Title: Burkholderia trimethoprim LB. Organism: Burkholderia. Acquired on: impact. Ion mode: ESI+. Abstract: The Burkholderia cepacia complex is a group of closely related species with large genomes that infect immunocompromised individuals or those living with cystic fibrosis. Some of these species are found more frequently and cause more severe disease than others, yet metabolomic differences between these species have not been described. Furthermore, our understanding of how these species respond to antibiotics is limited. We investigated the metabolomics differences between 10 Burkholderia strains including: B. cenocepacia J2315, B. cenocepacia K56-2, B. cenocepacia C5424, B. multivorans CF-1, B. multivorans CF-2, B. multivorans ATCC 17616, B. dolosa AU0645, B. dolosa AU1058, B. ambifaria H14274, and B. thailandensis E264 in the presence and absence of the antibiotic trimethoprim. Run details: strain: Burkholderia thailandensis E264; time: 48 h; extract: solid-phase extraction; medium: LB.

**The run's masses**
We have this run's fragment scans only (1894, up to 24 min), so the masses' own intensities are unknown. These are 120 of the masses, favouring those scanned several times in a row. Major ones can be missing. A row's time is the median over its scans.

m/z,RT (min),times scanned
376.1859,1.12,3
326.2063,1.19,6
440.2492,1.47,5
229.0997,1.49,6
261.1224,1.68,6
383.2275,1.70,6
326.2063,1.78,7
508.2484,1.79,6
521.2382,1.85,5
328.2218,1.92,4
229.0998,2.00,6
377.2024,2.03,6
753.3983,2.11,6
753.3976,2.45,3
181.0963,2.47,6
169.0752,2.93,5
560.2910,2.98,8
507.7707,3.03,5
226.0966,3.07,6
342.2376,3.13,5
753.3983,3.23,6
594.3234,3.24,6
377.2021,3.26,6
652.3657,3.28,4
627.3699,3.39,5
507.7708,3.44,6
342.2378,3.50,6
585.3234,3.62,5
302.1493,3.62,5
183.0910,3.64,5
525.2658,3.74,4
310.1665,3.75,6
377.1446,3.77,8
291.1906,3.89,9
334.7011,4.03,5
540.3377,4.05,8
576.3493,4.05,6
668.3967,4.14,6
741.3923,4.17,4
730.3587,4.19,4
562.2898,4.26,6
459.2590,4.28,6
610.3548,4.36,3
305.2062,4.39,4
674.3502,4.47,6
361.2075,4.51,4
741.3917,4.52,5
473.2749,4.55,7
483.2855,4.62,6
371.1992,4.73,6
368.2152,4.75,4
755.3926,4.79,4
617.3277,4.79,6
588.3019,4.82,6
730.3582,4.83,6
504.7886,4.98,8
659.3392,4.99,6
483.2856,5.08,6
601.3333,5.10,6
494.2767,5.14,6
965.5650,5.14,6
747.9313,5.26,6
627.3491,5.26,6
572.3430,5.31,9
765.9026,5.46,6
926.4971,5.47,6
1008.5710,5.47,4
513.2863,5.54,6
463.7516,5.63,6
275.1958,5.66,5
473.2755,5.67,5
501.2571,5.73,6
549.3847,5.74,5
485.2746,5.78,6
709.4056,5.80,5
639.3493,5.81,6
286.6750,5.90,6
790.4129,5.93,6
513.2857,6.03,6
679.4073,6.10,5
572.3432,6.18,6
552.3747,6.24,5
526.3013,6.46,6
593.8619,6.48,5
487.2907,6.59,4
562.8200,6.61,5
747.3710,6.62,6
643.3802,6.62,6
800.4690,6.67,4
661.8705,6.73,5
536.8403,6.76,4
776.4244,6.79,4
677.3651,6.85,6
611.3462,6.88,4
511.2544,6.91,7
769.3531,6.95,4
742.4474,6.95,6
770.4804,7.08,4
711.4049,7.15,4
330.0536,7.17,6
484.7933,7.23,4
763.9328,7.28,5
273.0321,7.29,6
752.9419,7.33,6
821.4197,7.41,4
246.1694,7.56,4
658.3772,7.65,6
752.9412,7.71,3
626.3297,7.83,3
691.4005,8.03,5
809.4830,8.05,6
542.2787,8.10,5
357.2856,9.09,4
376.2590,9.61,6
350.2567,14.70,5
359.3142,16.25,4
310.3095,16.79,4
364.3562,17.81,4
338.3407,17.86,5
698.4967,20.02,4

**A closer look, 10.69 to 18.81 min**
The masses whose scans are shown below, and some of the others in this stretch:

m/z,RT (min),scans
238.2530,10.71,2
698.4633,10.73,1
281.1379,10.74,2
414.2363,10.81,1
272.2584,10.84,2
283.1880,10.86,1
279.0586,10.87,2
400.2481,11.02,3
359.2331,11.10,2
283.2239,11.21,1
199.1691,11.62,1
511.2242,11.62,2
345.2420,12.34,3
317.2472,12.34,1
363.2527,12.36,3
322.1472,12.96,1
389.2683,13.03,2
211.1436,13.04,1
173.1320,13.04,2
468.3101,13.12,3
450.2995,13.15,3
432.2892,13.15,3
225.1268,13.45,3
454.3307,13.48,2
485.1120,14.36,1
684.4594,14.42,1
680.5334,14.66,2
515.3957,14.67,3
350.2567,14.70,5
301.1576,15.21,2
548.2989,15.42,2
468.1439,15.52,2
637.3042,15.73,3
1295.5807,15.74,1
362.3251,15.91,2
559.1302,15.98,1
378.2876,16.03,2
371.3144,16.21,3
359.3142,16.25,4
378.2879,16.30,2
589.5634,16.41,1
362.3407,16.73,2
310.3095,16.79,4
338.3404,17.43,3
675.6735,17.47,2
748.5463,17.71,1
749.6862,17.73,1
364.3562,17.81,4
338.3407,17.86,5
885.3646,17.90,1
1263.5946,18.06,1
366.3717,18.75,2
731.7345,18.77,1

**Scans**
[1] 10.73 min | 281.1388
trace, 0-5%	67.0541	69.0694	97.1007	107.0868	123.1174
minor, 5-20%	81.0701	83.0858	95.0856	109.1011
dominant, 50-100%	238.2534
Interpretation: Best ion formula, uncertain: C15H21O5+. This spectrum alone may not be enough to confirm it. Much of the strong signal is not assigned to this ion.

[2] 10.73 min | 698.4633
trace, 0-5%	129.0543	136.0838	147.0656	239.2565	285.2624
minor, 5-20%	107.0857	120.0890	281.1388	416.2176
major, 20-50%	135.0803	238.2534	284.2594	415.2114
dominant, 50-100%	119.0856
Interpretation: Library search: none. Formula: undetermined. Low-mass fragments fit 135.0803 C9H11O+, 119.0856 C9H11+, 107.0857 C8H11+.

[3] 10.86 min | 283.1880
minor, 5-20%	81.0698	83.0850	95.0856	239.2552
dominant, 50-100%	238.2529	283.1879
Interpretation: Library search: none. Formula: undetermined. Low-mass fragments fit 83.0850 C6H11+, 81.0698 C6H9+.

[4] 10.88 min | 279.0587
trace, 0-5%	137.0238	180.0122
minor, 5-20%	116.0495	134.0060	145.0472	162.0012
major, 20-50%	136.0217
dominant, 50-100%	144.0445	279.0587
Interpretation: Likely formula C16H10N2OS ([M+H]+, ion C16H11N2OS+). (p = 0.99).
Possible structures for C16H10N2OS [M+H]+ (probability):
- O=C(c1nc2ccccc2s1)c1c[nH]c2ccccc12 (in silico), p=0.21
- none of these, p=0.79
Fragment ions:
- 279.0587 C16H11N2OS+ (precursor)
- 144.0445 C9H6NO+
- 136.0217 C7H6NS+
- 134.0060 C7H4NS+
- 116.0495 C8H6N+

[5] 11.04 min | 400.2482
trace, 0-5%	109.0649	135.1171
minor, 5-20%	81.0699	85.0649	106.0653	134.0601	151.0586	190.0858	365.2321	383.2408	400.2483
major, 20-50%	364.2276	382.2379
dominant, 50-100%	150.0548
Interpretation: Likely formula C24H33NO4 ([M+H]+, ion C24H34NO4+). (p = 0.88).
Possible structures for C24H33NO4 [M+H]+ (probability):
- CC(=CCCC(C)=CCc1cc(C(=O)O)ccc1N)CCC=C(C)CCC(=O)O (in silico), p=0.17
- none of these, p=0.83
Fragment ions:
- 400.2483 C24H34NO4+ (precursor)
- 382.2379 C24H32NO3+ (loss of H2O)
- 364.2276 C24H30NO2+ (loss of 2 H2O)
- 190.0858 C11H12NO2+
- 150.0548 C8H8NO2+
- 134.0601 C8H8NO+
- 109.0649 C7H9O+
- 106.0653 C7H8N+
- 85.0649 C5H9O+
- 81.0699 C6H9+

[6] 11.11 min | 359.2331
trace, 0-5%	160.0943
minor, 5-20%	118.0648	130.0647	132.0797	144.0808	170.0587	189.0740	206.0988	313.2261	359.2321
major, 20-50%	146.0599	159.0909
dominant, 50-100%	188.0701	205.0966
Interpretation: C21H30N2O3, seen as [M+H]+. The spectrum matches C10:0 N-Acyl Tryptophan, CCCCCCCCCC(=O)NC(Cc1c[nH]c2ccccc12)C(=O)O (MSI level 2).
Fragment ions:
- 359.2321 C21H31N2O3+ (precursor)
- 313.2261 C20H29N2O+ (loss of CH2O2)
- 205.0966 C11H13N2O2+ from *NC(Cc1c[nH]c2ccccc12)C(=O)O
- 188.0701 C11H10NO2+ from *C(Cc1c[nH]c2ccccc12)C(=O)O
- 170.0587 C11H8NO+
- 159.0909 C10H11N2+ tryptophan immonium
- 146.0599 C9H8NO+
- 144.0808 C10H10N+
- 132.0797 C9H10N+ from *Cc1c[nH]c2ccccc12
- 130.0647 C9H8N+ indolylmethyl (quinolinium)
- 118.0648 C8H8N+ from *c1c[nH]c2ccccc12

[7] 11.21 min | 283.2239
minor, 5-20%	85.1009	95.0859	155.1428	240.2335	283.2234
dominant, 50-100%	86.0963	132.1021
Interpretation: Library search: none. Formula: undetermined. Low-mass fragments fit 85.1009 C6H13+.

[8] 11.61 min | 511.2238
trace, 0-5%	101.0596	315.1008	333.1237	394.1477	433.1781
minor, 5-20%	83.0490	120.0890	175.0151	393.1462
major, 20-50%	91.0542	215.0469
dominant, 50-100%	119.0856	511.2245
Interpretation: Best ion formula, uncertain: C29H36O6P+. (p = 0.78).
Possible structures for C29H35O6P [M+H]+ (probability):
- CC(C)(c1ccccc1)c1ccc(OP2(=O)OCC(CO)(CO)CO2)c(C(C)(C)c2ccccc2)c1 (in silico), p=0.10
- none of these, p=0.90
Fragment ions:
- 511.2245 C29H36O6P+ (precursor)
- 215.0469 C9H12O4P+
- 175.0151 C6H8O4P+
- 119.0856 C9H11+
- 101.0596 C5H9O2+
- 91.0542 C7H7+
- 83.0490 C5H7O+

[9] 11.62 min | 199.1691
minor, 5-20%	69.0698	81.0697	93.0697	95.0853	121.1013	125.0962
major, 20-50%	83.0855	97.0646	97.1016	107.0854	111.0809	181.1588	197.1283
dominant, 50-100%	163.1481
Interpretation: Putatively 3-hydroxylauric acid (C12H24O3, [M+H-H2O]+): CCCCCCCCCC(O)CC(=O)O Shorthand FA 12:0;O. The spectrum does not place double bonds or branches.
Fragment ions:
- 181.1588 C12H21O+ (loss of H2O)
- 163.1481 C12H19+ (loss of 2 H2O)
- 125.0962 C8H13O+ (loss of C4H10O)
- 121.1013 C9H13+
- 111.0809 C7H11O+ (loss of C5H12O)
- 107.0854 C8H11+
- 97.1016 C7H13+
- 97.0646 C6H9O+
- 95.0853 C7H11+
- 93.0697 C7H9+
- 83.0855 C6H11+
- 81.0697 C6H9+

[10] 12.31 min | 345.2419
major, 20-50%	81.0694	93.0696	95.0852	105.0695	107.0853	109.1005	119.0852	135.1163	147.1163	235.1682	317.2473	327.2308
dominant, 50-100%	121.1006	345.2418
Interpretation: Level 3: related to the [M+H-H2O]+ ion of Agatholal, C=C1CCC2C(C)(C=O)CCCC2(C)C1CCC(C)=CCO, with +C2H2O2 (+58.0055 Da). (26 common, 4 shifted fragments) Ion formula C22H33O3+. The link is tentative.
Fragment ions:
- 345.2418 C22H33O3+ (precursor)
- 327.2308 C22H31O2+ (loss of H2O)
- 317.2473 C21H33O2+ (loss of CO)
- 235.1682 C15H23O2+
- 147.1163 C11H15+
- 135.1163 C10H15+
- 121.1006 C9H13+
- 119.0852 C9H11+
- 109.1005 C8H13+
- 107.0853 C8H11+
- 105.0695 C8H9+
- 95.0852 C7H11+
- 93.0696 C7H9+
- 81.0694 C6H9+

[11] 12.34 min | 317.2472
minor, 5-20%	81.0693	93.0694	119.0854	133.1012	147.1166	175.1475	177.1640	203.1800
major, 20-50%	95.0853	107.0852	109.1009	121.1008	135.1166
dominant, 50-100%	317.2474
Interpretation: Ion formula C21H33O2+; adduct and structure open. (p = 1.00).
Fragment ions:
- 317.2474 C21H33O2+ (precursor)
- 203.1800 C15H23+
- 177.1640 C13H21+
- 175.1475 C13H19+
- 147.1166 C11H15+
- 135.1166 C10H15+
- 133.1012 C10H13+
- 121.1008 C9H13+
- 119.0854 C9H11+
- 109.1009 C8H13+
- 107.0852 C8H11+
- 95.0853 C7H11+
- 93.0694 C7H9+
- 81.0693 C6H9+

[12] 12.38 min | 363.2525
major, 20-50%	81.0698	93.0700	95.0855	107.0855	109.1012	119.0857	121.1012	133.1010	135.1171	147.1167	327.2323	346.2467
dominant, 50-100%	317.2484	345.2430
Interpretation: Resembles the [M+H]+ spectrum of copalic acid (C=C1CCC2C(C)(C)CCCC2(C)C1CCC(C)=CC(=O)O, m/z 305.2475); the precursor differs by +C2H2O2. 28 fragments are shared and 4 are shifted. Likely C22H34O4, observed as [M+H]+. The link is tentative.
Fragment ions:
- 345.2430 C22H33O3+ (loss of H2O)
- 327.2323 C22H31O2+ (loss of 2 H2O)
- 317.2484 C21H33O2+ (loss of CH2O2)
- 147.1167 C11H15+
- 135.1171 C10H15+
- 133.1010 C10H13+
- 121.1012 C9H13+
- 119.0857 C9H11+
- 109.1012 C8H13+
- 107.0855 C8H11+
- 95.0855 C7H11+
- 93.0700 C7H9+
- 81.0698 C6H9+

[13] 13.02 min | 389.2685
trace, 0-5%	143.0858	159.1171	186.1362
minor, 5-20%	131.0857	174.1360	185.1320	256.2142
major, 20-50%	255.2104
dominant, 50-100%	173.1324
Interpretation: Likely formula C24H36O4 ([M+H]+, ion C24H37O4+). (p = 0.99). Likely class: Prenol lipids.
Possible structures for C24H36O4 [M+H]+ (probability):
- CC(C)c1ccc2c(c1)CCC1C(C)(C(=O)OCCOCCO)CCCC21C, p=0.48
- CC(C)c1ccc2c(c1)CCC1CC(C)(C(=O)OCCOCCO)CCC21C, p=0.10
- none of these, p=0.42
Fragment ions:
- 255.2104 C19H27+
- 185.1320 C14H17+
- 173.1324 C13H17+
- 131.0857 C10H11+

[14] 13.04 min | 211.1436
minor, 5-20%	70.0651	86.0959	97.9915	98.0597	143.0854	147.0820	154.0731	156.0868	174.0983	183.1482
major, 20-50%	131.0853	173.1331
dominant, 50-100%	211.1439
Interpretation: Likely formula C11H18N2O2 ([M+H]+, ion C11H19N2O2+). (p = 0.84).
Possible structures for C11H18N2O2 [M+H]+ (probability):
- Cyclo(proline-leucine), CC(C)CC1NC(=O)C2CCCN2C1=O, p=0.39
- none of these, p=0.61
Fragment ions:
- 211.1439 C11H19N2O2+ (precursor)
- 154.0731 C7H10N2O2+•
- 131.0853 C10H11+
- 98.0597 C5H8NO+
- 86.0959 C5H12N+
- 70.0651 C4H8N+

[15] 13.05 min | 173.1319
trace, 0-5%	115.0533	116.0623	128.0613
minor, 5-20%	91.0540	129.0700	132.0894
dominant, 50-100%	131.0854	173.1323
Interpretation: Ion formula C13H17+; adduct and structure open. (p = 1.00).
Fragment ions:
- 173.1323 C13H17+ (precursor)
- 131.0854 C10H11+ (loss of C3H6)
- 129.0700 C10H9+ (loss of C3H8)
- 91.0540 C7H7+ (loss of C6H10)

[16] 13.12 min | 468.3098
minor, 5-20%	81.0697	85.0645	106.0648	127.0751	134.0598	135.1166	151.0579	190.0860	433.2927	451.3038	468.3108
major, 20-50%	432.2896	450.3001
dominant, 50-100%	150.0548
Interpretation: Ion formula C29H42NO4+; adduct and structure open. (p = 0.99). Likely class: Prenol lipids.
Fragment ions:
- 468.3108 C29H42NO4+ (precursor)
- 450.3001 C29H40NO3+ (loss of H2O)
- 432.2896 C29H38NO2+ (loss of 2 H2O)
- 190.0860 C11H12NO2+
- 150.0548 C8H8NO2+
- 135.1166 C10H15+
- 134.0598 C8H8NO+
- 127.0751 C7H11O2+
- 106.0648 C7H8N+
- 85.0645 C5H9O+
- 81.0697 C6H9+

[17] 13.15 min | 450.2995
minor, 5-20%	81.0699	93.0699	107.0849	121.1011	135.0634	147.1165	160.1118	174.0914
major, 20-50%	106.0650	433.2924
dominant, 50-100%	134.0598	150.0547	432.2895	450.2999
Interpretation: Best ion formula, uncertain: C29H40NO3+. (p = 0.70).
Fragment ions:
- 450.2999 C29H40NO3+ (precursor)
- 432.2895 C29H38NO2+ (loss of H2O)
- 174.0914 C11H12NO+
- 160.1118 C11H14N+
- 150.0547 C8H8NO2+
- 147.1165 C11H15+
- 134.0598 C8H8NO+
- 121.1011 C9H13+
- 107.0849 C8H11+
- 106.0650 C7H8N+
- 93.0699 C7H9+
- 81.0699 C6H9+

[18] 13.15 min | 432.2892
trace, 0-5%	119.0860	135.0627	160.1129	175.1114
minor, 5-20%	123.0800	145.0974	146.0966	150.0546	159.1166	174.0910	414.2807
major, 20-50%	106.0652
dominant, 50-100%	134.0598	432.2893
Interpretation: Best ion formula, uncertain: C29H38NO2+. A better scan would help confirm this. (p = 0.75).
Possible structures for C29H37NO2 [M+H]+ (probability):
- Aglepristone, CC=CC1(O)CCC2C3CCC4=CC(=O)CCC4=C3C(c3ccc(N(C)C)cc3)CC21C, p=0.12
- CC#CC1(O)CCC2C3CCC4=CC(=O)CCC4(C)C3C(c3ccc(NC)cc3)CC21C, p=0.03
- none of these, p=0.85
Fragment ions:
- 432.2893 C29H38NO2+ (precursor)
- 175.1114 C12H15O+
- 174.0910 C11H12NO+
- 159.1166 C12H15+
- 150.0546 C8H8NO2+
- 146.0966 C10H12N+
- 134.0598 C8H8NO+
- 123.0800 C8H11O+
- 119.0860 C9H11+
- 106.0652 C7H8N+

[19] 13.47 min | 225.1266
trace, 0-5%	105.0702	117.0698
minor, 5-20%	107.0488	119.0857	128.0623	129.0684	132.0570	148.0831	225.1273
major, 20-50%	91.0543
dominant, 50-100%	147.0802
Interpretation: Ion formula C16H17O+; adduct and structure open. (p = 1.00).
Fragment ions:
- 225.1273 C16H17O+ (precursor)
- 147.0802 C10H11O+ (loss of C6H6)
- 119.0857 C9H11+
- 117.0698 C9H9+
- 107.0488 C7H7O+
- 105.0702 C8H9+
- 91.0543 C7H7+

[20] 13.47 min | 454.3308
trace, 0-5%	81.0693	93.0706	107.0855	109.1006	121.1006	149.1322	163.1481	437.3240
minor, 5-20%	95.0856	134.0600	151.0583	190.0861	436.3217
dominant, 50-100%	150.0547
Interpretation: Ion formula C29H44NO3+; adduct and structure open. (p = 1.00). Likely class: Prenol lipids.
Fragment ions:
- 436.3217 C29H42NO2+ (loss of H2O)
- 190.0861 C11H12NO2+
- 150.0547 C8H8NO2+
- 134.0600 C8H8NO+
- 107.0855 C8H11+
- 95.0856 C7H11+
- 81.0693 C6H9+

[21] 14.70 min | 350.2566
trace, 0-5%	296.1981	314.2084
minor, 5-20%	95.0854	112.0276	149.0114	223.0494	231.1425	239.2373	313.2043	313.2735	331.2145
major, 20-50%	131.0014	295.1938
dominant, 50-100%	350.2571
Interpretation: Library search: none. Formula: undetermined. Low-mass fragments fit 95.0854 C7H11+.

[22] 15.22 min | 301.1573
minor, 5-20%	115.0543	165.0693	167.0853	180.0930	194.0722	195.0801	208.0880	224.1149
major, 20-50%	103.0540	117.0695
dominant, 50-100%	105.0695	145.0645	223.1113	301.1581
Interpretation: Best ion formula, uncertain: C22H21O+. (p = 0.84).
Fragment ions:
- 301.1581 C22H21O+ (precursor)
- 223.1113 C16H15O+ (loss of C6H6)
- 195.0801 C14H11O+
- 167.0853 C13H11+
- 165.0693 C13H9+
- 145.0645 C10H9O+
- 117.0695 C9H9+
- 115.0543 C9H7+
- 105.0695 C8H9+
- 103.0540 C8H7+

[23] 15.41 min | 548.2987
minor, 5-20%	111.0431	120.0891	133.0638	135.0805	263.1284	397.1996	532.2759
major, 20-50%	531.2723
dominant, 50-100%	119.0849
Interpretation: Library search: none. Ranked ion formulas (unconfirmed): C26H47NO9P+ 0.21. Losses from the precursor: NH3 to 531.2723. Low-mass fragments fit 135.0805 C9H11O+, 119.0849 C9H11+.

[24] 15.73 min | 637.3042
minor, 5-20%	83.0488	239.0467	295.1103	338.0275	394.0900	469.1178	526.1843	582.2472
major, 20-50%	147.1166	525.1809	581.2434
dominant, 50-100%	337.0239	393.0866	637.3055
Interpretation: Best ion formula, uncertain: C33H51O8P2+. (p = 0.58).
Possible structures for C33H50O8P2 [M+H]+ (probability):
- CC(C)(C)c1ccc(OP2(=O)OCC3(CO2)COP(=O)(Oc2ccc(C(C)(C)C)cc2C(C)(C)C)OC3)c(C(C)(C)C)c1, p=0.47
- none of these, p=0.53
Fragment ions:
- 637.3055 C33H51O8P2+ (precursor)
- 581.2434 C29H43O8P2+ (loss of C4H8)
- 525.1809 C25H35O8P2+
- 469.1178 C21H27O8P2+
- 393.0866 C15H23O8P2+
- 239.0467 C11H12O4P+
- 147.1166 C11H15+
- 83.0488 C5H7O+

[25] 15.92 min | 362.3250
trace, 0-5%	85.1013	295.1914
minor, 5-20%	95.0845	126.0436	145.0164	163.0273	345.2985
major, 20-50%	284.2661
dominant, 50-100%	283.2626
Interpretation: Tentatively 2-(2-hydroxyethoxy)ethyl hexadecanoate, CCCCCCCCCCCCCCCC(=O)OCCOCCO or a related isomer (C20H40O4, [M+NH4]+). (p = 0.68).
Fragment ions:
- 345.2985 C20H41O4+ (loss of NH3)
- 283.2626 C18H35O2+
- 95.0845 C7H11+
- 85.1013 C6H13+

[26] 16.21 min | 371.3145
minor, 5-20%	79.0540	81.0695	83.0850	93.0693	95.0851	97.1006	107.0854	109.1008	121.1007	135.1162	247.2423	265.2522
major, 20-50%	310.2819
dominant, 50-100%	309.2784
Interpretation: Tentatively 2-(2-hydroxyethoxy)ethyl (Z)-octadec-9-enoate, CCCCCCCCC=CCCCCCCCC(=O)OCCOCCO or a related isomer (C22H42O4, [M+H]+). (p = 0.57).
Fragment ions:
- 309.2784 C20H37O2+ (loss of C2H6O2)
- 265.2522 C18H33O+
- 135.1162 C10H15+
- 121.1007 C9H13+
- 109.1008 C8H13+
- 107.0854 C8H11+
- 97.1006 C7H13+
- 95.0851 C7H11+
- 93.0693 C7H9+
- 83.0850 C6H11+
- 81.0695 C6H9+
- 79.0540 C6H7+

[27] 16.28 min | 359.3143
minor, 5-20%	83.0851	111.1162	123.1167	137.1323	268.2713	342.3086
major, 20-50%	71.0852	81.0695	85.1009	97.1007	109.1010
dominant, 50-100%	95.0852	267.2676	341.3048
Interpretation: [M+H]+ of MG 18:0, C21H42O4; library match, given at the level the spectrum supports.
Fragment ions:
- 341.3048 C21H41O3+ (loss of H2O)
- 267.2676 C18H35O+ (loss of C3H8O3)
- 137.1323 C10H17+
- 123.1167 C9H15+
- 111.1162 C8H15+
- 109.1010 C8H13+
- 97.1007 C7H13+
- 95.0852 C7H11+
- 85.1009 C6H13+
- 83.0851 C6H11+
- 81.0695 C6H9+
- 71.0852 C5H11+

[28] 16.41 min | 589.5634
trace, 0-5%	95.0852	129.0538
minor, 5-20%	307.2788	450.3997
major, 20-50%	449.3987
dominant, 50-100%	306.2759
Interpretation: Best ion formula, uncertain: C36H74N2NaO2+. (p = 0.66).
Fragment ions:
- 306.2759 C18H37NNaO+
- 95.0852 C7H11+

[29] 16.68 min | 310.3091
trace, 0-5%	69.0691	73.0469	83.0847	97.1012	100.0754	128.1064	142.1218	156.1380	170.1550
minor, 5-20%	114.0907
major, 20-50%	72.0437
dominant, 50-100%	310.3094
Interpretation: Best ion formula, uncertain: C20H40NO+. (p = 0.75).
Fragment ions:
- 310.3094 C20H40NO+ (precursor)
- 156.1380 C9H18NO+
- 142.1218 C8H16NO+
- 128.1064 C7H14NO+
- 114.0907 C6H12NO+
- 100.0754 C5H10NO+
- 83.0847 C6H11+
- 72.0437 C3H6NO+
- 69.0691 C5H9+

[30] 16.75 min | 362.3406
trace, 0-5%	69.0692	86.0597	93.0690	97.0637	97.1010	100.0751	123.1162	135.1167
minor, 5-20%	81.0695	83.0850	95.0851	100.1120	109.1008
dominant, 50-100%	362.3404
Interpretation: Likely formula C24H43NO ([M+H]+, ion C24H44NO+). (p = 0.96).
Fragment ions:
- 362.3404 C24H44NO+ (precursor)
- 135.1167 C10H15+
- 123.1162 C9H15+
- 109.1008 C8H13+
- 100.1120 C6H14N+
- 100.0751 C5H10NO+
- 97.1010 C7H13+
- 97.0637 C6H9O+
- 95.0851 C7H11+
- 93.0690 C7H9+
- 86.0597 C4H8NO+
- 83.0850 C6H11+
- 81.0695 C6H9+
- 69.0692 C5H9+

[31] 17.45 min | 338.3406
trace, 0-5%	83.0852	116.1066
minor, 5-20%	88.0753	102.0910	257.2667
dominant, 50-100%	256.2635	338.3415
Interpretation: [M+H]+ of C22H43NO; probably N-cyclohexylhexadecanamide, CCCCCCCCCCCCCCCC(=O)NC1CCCCC1 or a near isomer. (p = 0.75).
Fragment ions:
- 338.3415 C22H44NO+ (precursor)
- 256.2635 C16H34NO+ (loss of C6H10)
- 102.0910 C5H12NO+
- 88.0753 C4H10NO+

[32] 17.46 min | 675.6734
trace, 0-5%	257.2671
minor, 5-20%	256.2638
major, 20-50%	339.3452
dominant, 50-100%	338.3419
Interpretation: Elutes with scan 31, and the two masses fit one molecule, C22H43NO, as [M+H]+ there and [2M+H]+ here. That would make the ion C44H87N2O2+.
Fragment ions:
- 338.3419 C22H44NO+
- 256.2638 C16H34NO+

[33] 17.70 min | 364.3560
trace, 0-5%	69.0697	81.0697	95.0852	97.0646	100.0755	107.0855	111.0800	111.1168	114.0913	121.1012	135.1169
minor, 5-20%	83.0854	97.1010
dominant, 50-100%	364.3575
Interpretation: Tentatively the lipid FA 18:1 amide of cyclohexylamine (C24H45NO, [M+H]+). (p = 0.51).
Fragment ions:
- 364.3575 C24H46NO+ (precursor)
- 135.1169 C10H15+
- 121.1012 C9H13+
- 114.0913 C6H12NO+
- 111.1168 C8H15+
- 111.0800 C7H11O+
- 107.0855 C8H11+
- 100.0755 C5H10NO+
- 97.1010 C7H13+
- 97.0646 C6H9O+
- 95.0852 C7H11+
- 83.0854 C6H11+
- 81.0697 C6H9+
- 69.0697 C5H9+

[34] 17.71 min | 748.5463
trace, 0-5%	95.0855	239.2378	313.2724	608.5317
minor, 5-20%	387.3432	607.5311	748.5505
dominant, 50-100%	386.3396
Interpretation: Best ion formula, uncertain: C40H79NO9P+. (p = 0.63).
Fragment ions:
- 748.5505 C40H79NO9P+ (precursor)
- 607.5311 C38H71O5+
- 386.3396 C26H44NO+

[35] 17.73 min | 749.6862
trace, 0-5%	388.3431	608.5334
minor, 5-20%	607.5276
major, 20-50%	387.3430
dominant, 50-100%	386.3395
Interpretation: Appears at about the same time as scan 33, and the two masses fit one molecule, C24H45NO, as [M+H]+ there and [2M+Na]+ here. The ion is then C48H90N2NaO2+.

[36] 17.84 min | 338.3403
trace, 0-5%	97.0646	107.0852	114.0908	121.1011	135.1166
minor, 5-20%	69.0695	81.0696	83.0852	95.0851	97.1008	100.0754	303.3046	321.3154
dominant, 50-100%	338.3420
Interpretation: [M+H]+ of FA 22:1 amide, C22H43NO; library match, given at the level the spectrum supports.
Fragment ions:
- 338.3420 C22H44NO+ (precursor)
- 321.3154 C22H41O+ (loss of NH3)
- 303.3046 C22H39+ (loss of H2O + NH3)
- 135.1166 C10H15+
- 121.1011 C9H13+
- 114.0908 C6H12NO+
- 107.0852 C8H11+
- 100.0754 C5H10NO+
- 97.1008 C7H13+
- 97.0646 C6H9O+
- 95.0851 C7H11+
- 83.0852 C6H11+
- 81.0696 C6H9+

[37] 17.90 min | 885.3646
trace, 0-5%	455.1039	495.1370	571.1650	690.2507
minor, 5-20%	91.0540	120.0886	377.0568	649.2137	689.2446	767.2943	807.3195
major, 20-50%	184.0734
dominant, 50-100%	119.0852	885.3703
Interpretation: Tentatively CC(C)(c1ccccc1)c1ccc(OP2(=O)OCC3(CO2)COP(=O)(Oc2ccc(C(C)(C)c4ccccc4)cc2C(C)(C)c2ccccc2)OC3)c(C(C)(C)c2ccccc2)c1 (C53H58O8P2, [M+H]+). A better scan would help confirm this. (p = 0.52).
Possible structures for C53H58O8P2 [M+H]+ (probability):
- CC(C)(c1ccccc1)c1ccc(OP2(=O)OCC3(CO2)COP(=O)(Oc2ccc(C(C)(C)c4ccccc4)cc2C(C)(C)c2ccccc2)OC3)c(C(C)(C)c2ccccc2)c1, p=0.52
- none of these, p=0.48
Fragment ions:
- 885.3703 C53H59O8P2+ (precursor)
- 807.3195 C47H53O8P2+ (loss of C6H6)
- 767.2943 C51H44O5P+
- 119.0852 C9H11+
- 91.0540 C7H7+

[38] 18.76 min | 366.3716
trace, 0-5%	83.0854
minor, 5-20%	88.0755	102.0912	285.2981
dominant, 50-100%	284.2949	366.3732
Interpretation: Ion formula C24H48NO+; adduct and structure open. (p = 1.00).
Fragment ions:
- 366.3732 C24H48NO+ (precursor)
- 284.2949 C18H38NO+ (loss of C6H10)
- 102.0912 C5H12NO+
- 88.0755 C4H10NO+

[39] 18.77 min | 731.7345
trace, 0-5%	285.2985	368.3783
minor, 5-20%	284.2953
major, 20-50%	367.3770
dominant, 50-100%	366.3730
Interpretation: Best ion formula, uncertain: C48H95N2O2+. (p = 0.78).
Fragment ions:
- 366.3730 C24H48NO+
- 284.2953 C18H38NO+

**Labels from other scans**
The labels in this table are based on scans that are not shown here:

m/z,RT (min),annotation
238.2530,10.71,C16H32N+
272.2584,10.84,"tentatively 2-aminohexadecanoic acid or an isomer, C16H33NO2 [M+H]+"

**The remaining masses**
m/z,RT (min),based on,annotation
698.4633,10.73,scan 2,no label
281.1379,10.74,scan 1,tentatively C15H21O5+ (the spectrum may be mixed)
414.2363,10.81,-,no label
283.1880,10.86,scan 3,no label
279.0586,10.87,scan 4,probably C16H10N2OS [M+H]+
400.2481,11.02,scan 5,probably C24H33NO4 [M+H]+
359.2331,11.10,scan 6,"putatively C10:0 N-Acyl Tryptophan, C21H30N2O3 [M+H]+"
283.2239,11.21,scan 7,no label
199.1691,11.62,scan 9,"putatively 3-hydroxylauric acid or an isomer, C12H24O3 [M+H-H2O]+"
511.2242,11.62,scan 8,tentatively C29H36O6P+
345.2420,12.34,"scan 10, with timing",probably [M+H-H2O]+ of the molecule that gives 363.2527 (C22H34O4)
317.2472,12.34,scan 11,C21H33O2+
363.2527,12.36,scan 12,probably C22H34O4 [M+H]+
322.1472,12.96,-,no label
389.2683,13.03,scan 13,probably C24H36O4 [M+H]+
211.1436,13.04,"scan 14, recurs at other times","probably C11H18N2O2 [M+H]+ (perhaps background, or a peak's tail)"
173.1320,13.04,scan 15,C13H17+
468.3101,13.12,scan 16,C29H42NO4+
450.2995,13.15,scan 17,tentatively C29H40NO3+
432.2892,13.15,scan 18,tentatively C29H38NO2+
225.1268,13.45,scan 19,C16H17O+
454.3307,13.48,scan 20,C29H44NO3+
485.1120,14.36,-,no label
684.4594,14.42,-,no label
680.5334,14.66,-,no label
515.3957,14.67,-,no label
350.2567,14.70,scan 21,no label
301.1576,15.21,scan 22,tentatively C22H21O+
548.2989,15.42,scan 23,no label
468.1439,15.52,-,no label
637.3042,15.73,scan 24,tentatively C33H51O8P2+
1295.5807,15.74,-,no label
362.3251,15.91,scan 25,"tentatively 2-(2-hydroxyethoxy)ethyl hexadecanoate or an isomer, C20H40O4 [M+NH4]+, usually a lab contaminant"
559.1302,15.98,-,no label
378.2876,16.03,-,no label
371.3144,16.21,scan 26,"tentatively 2-(2-hydroxyethoxy)ethyl (Z)-octadec-9-enoate or an isomer, C22H42O4 [M+H]+, usually a lab contaminant"
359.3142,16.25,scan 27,"putatively MG 18:0, C21H42O4 [M+H]+"
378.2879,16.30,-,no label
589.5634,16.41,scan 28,tentatively C36H74N2NaO2+
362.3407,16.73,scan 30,probably C24H43NO [M+H]+
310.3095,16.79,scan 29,tentatively C20H40NO+
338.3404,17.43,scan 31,"likely N-cyclohexylhexadecanamide or an isomer, C22H43NO [M+H]+, usually a lab contaminant"
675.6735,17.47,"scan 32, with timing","probably [2M+H]+ of the molecule that gives 338.3404 (likely N-cyclohexylhexadecanamide or an isomer), usually a lab contaminant"
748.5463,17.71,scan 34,tentatively C40H79NO9P+
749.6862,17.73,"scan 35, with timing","probably [2M+Na]+ of the molecule that gives 364.3562 (tentatively FA 18:1 amide of cyclohexylamine), usually a lab contaminant"
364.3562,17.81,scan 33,"tentatively FA 18:1 amide of cyclohexylamine, C24H45NO [M+H]+, usually a lab contaminant"
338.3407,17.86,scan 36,"putatively FA 22:1 amide, C22H43NO [M+H]+, usually a lab contaminant"
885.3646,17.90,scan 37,"tentatively CC(C)(c1ccccc1)c1ccc(OP2(=O)OCC3(CO2)COP(=O)(Oc2ccc(C(C)(C)c4ccccc4)cc2C(C)(C)c2ccccc2)OC3)c(C(C)(C)c2ccccc2)c1, C53H58O8P2 [M+H]+, usually a lab contaminant"
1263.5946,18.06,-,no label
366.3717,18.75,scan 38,C24H48NO+
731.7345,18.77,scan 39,tentatively C48H95N2O2+

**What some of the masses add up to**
- At 12.36 min, 2 masses probably come from one molecule, C22H34O4: 363.2527 [M+H]+ and 345.2420 [M+H-H2O]+.
- At 17.43 min, 2 masses probably come from one molecule, likely N-cyclohexylhexadecanamide or an isomer (C22H43NO), usually a lab contaminant: 338.3404 [M+H]+ and 675.6735 [2M+H]+.
- At 17.81 min, 2 masses probably come from one molecule, tentatively FA 18:1 amide of cyclohexylamine (C24H45NO), usually a lab contaminant: 364.3562 [M+H]+ and 749.6862 [2M+Na]+.